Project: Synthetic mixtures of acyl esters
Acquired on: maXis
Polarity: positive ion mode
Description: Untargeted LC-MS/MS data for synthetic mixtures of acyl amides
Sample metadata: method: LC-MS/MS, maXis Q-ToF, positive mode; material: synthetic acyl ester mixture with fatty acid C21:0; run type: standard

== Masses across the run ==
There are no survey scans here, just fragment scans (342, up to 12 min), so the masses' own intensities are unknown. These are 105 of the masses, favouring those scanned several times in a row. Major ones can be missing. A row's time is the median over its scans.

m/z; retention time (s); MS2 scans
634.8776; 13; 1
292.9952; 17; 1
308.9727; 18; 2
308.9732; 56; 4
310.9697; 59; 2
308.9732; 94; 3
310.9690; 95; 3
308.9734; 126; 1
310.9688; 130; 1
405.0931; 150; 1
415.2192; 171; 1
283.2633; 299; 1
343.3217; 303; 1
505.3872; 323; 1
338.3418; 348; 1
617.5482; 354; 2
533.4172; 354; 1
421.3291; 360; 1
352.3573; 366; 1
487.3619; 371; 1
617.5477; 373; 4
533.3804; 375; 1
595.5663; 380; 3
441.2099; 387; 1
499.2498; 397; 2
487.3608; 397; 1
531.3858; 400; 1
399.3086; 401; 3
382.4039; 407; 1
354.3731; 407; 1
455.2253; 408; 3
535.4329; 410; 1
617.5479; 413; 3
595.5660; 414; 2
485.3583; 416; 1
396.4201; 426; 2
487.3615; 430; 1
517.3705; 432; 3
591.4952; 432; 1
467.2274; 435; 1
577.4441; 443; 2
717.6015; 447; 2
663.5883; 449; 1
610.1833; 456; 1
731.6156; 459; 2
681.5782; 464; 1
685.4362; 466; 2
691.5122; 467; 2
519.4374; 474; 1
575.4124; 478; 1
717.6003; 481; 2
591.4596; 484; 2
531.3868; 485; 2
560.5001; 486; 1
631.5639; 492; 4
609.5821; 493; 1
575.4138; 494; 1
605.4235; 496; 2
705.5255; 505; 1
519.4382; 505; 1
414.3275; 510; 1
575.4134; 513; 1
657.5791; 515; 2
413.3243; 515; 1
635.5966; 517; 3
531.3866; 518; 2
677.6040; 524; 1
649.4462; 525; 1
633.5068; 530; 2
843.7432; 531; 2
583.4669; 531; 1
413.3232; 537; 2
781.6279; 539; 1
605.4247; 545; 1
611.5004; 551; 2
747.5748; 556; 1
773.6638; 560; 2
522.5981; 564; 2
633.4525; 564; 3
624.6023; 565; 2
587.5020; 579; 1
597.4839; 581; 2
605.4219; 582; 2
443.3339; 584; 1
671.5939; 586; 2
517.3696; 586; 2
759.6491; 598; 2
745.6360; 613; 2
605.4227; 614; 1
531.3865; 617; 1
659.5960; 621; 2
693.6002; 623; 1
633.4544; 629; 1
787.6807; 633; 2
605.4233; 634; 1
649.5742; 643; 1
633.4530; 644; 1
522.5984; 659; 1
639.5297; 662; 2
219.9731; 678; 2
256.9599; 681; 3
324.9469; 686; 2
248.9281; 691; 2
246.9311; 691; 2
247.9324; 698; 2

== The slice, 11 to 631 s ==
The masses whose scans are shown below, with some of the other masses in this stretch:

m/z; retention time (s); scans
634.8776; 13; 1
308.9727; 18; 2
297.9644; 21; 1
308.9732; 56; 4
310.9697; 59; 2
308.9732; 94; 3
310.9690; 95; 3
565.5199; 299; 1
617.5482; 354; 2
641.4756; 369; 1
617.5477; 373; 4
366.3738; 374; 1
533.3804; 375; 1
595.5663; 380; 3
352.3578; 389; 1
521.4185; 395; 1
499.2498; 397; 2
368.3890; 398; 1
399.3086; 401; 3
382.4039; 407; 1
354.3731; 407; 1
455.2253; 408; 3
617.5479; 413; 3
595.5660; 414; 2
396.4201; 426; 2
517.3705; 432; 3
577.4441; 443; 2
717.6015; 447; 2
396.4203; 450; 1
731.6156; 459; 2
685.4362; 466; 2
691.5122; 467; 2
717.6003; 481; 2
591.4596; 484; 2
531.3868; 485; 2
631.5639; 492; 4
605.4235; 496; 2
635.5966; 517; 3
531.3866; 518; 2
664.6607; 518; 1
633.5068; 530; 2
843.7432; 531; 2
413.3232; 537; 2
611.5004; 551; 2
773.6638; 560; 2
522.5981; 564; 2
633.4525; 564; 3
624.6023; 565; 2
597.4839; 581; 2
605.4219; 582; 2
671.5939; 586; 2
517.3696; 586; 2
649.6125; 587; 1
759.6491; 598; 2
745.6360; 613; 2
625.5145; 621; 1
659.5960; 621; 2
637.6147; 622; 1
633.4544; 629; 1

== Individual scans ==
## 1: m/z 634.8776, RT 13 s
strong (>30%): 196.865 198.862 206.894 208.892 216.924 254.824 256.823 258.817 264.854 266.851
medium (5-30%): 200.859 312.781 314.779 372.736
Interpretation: Reads as salt cluster ion.

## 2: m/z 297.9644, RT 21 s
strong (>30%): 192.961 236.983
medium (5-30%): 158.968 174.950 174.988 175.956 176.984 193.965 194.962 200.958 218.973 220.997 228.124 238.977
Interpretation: Reads as inorganic or metal-containing ion.

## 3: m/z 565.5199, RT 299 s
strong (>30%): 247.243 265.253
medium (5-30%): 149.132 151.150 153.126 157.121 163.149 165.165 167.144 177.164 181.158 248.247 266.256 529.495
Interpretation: Ion formula C36H69O4+; adduct and structure open.
Peaks:
  149.132 C11H17+
  153.126 C10H17O+
  157.121 C9H17O2+
  163.149 C12H19+
  177.164 C13H21+
  181.158 C12H21O+
  247.243 C18H31+
  265.253 C18H33O+
  529.495 C36H65O2+ (2 H2O lost)

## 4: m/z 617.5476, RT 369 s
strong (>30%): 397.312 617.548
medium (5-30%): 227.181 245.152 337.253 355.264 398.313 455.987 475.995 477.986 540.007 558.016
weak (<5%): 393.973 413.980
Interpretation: Ion formula C38H74NaO4+; adduct and structure open. Another ion of the same compound would help confirm this.

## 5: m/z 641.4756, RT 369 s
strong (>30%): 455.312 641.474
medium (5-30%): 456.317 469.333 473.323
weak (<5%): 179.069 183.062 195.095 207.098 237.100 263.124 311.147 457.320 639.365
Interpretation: Best ion formula, uncertain: C40H65O6+. This scan alone may not settle the call.

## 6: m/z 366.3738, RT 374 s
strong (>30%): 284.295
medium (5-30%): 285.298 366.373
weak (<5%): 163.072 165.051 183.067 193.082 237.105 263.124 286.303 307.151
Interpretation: [M+H]+ of C24H47NO; a weak lead is N-cyclohexyloctadecanamide, CCCCCCCCCCCCCCCCCC(=O)NC1CCCCC1 or something close to it.
Peaks:
  284.295 C18H38NO+ (C6H10 lost)
  366.373 precursor

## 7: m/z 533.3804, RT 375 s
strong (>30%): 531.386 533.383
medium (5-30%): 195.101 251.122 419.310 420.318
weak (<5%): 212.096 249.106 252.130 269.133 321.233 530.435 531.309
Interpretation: Best ion formula, uncertain: C30H54NaO6+.

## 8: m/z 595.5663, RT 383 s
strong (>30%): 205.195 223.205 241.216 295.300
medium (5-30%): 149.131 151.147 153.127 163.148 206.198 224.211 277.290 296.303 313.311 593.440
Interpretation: Ion formula C38H75O4+; adduct and structure open.
Peaks:
  151.147 C11H19+
  153.127 C10H17O+
  163.148 C12H19+
  205.195 C15H25+
  223.205 C15H27O+
  241.216 C15H29O2+
  295.300 C20H39O+
  313.311 C20H41O2+

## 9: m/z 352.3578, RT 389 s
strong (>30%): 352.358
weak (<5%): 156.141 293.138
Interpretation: Ion formula C23H46NO+; adduct and structure open. This scan alone may not settle the call.

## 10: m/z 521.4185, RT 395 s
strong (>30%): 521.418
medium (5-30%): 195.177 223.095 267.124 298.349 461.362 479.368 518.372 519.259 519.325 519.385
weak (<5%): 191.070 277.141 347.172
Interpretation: Best ion formula, uncertain: C30H58NaO5+. Another ion of the same compound would help confirm this.

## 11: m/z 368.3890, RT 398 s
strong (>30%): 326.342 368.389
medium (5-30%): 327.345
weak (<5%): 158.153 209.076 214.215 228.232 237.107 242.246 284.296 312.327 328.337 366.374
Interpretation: Likely formula C24H49NO ([M+H]+, ion C24H50NO+). This scan alone may not settle the call.
Peaks:
  326.342 C21H44NO+ (C3H6 lost)
  368.389 precursor
Possible structures for C24H49NO [M+H]+ (probability):
  amylamine-C19:0, CCCCCCCCCCCCCCCCCCC(=O)NCCCCC: 0.12
  CCCCCCCCCCCCCCCCCCC(=O)NCCC(C)C (in silico): 0.04
  CCCCCCCCCCCCCCCCCCC(=O)NCC(C)CC (in silico): 0.03
  not listed: 0.81

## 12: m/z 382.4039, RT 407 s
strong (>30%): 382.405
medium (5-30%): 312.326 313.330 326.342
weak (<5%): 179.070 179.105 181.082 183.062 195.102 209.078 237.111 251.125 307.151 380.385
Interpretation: Best ion formula, uncertain: C25H52NO+.
Peaks:
  312.326 C20H42NO+ (C5H10 lost)
  326.342 C21H44NO+ (C4H8 lost)
  382.405 precursor
Possible structures (probability):
  amylamine-C20:0, CCCCCCCCCCCCCCCCCCCC(=O)NCCCCC as [M+H]+: 0.08
  4-hexadecyl-4-(3-methylbutyl)morpholin-4-ium, CCCCCCCCCCCCCCCC[N+]1(CCC(C)C)CCOCC1 as [M]+: 0.04
  not listed: 0.88

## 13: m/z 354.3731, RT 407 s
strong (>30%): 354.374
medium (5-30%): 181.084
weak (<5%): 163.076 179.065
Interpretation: Best ion formula, uncertain: C23H48NO+. This scan alone may not settle the call.

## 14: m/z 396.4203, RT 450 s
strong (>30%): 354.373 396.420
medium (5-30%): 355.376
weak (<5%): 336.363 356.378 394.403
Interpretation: Ion formula C26H54NO+; adduct and structure open.
Peaks:
  354.373 C23H48NO+ (C3H6 lost)
  396.420 precursor

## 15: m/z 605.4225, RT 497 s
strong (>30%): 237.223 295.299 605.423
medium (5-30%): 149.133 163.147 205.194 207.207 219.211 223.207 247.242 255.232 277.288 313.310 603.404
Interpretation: Small ions: 163.147 C12H19+, 149.133 C11H17+. No formula scored well. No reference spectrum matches.

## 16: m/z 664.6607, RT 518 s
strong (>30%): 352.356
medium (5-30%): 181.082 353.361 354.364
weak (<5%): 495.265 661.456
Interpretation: Tentatively the lipid Cer 43:1;O2 (C43H85NO3, [M+H]+).
Peaks:
  352.356 C23H46NO+

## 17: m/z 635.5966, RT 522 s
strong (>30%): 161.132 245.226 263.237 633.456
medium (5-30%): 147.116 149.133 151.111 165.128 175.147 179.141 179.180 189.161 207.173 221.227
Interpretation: Ion formula C41H79O4+; adduct and structure open. Class: Fatty Acyls.
Peaks:
  147.116 C11H15+
  149.133 C11H17+
  151.111 C10H15O+
  161.132 C12H17+
  179.180 C13H23+
  207.173 C14H23O+
  245.226 C18H29+
  263.237 C18H31O+

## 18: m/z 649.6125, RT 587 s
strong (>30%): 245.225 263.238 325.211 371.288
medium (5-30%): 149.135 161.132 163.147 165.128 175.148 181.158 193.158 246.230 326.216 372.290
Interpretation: Best ion formula, uncertain: C42H81O4+.

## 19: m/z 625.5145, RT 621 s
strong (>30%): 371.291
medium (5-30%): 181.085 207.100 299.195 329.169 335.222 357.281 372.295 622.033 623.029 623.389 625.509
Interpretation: Formula candidates: C36H69N2O6+ 0.14. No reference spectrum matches.

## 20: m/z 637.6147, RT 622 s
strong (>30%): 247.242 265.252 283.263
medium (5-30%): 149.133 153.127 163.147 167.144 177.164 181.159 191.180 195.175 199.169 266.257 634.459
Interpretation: Ion formula C41H81O4+; adduct and structure open.
Peaks:
  149.133 C11H17+
  153.127 C10H17O+
  163.147 C12H19+
  177.164 C13H21+
  181.159 C12H21O+
  191.180 C14H23+
  199.169 C12H23O2+
  247.242 C18H31+
  265.252 C18H33O+
  283.263 C18H35O2+

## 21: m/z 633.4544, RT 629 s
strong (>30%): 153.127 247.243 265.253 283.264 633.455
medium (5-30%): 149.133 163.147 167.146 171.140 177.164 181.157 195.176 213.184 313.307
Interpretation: Small ions: 163.147 C12H19+, 153.127 C10H17O+, 149.133 C11H17+. No formula scored well. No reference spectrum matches.

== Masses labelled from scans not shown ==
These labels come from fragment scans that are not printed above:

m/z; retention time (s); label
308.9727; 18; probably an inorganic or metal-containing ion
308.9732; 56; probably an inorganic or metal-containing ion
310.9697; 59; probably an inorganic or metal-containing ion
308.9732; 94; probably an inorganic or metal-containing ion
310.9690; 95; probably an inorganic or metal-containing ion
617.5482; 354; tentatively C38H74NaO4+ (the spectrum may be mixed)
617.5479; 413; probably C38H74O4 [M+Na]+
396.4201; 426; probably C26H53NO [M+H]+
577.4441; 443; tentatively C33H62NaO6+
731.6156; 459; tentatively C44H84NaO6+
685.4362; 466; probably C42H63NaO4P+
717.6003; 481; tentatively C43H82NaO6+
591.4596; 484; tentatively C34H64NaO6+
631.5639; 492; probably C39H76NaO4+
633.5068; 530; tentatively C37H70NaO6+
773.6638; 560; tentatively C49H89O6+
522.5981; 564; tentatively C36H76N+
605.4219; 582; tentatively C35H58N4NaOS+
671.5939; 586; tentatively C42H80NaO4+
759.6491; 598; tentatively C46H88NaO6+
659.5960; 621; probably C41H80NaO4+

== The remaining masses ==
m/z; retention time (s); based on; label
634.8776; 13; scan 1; probably a salt cluster ion
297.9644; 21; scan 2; probably an inorganic or metal-containing ion
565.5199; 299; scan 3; C36H69O4+
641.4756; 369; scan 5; tentatively C40H65O6+
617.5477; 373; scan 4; probably C38H74NaO4+
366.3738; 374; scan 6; tentatively N-cyclohexyloctadecanamide or an isomer, C24H47NO [M+H]+, usually a lab contaminant
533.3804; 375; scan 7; tentatively C30H54NaO6+
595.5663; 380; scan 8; C38H75O4+
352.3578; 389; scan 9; probably C23H46NO+
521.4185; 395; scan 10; tentatively C30H58NaO5+
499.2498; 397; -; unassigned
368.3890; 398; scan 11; probably C24H49NO [M+H]+
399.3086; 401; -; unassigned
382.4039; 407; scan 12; tentatively C25H52NO+
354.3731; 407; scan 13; tentatively C23H48NO+
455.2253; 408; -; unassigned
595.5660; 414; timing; probably [M+H]+ of the molecule that gives 617.5479 (C38H74O4)
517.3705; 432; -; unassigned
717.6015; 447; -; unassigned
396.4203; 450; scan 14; C26H54NO+
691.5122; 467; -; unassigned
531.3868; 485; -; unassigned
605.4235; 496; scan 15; unassigned
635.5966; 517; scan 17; C41H79O4+
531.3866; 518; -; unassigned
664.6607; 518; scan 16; tentatively Cer 43:1;O2, C43H85NO3 [M+H]+
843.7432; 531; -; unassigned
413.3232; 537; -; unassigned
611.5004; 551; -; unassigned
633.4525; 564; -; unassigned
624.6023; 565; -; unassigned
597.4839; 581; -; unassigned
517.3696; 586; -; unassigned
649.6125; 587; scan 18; tentatively C42H81O4+
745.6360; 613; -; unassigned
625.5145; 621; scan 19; unassigned
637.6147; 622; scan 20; C41H81O4+
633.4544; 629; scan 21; unassigned

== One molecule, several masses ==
- At 413 s, 2 masses probably come from one molecule, C38H74O4: 617.5479 [M+Na]+ and 595.5660 [M+H]+.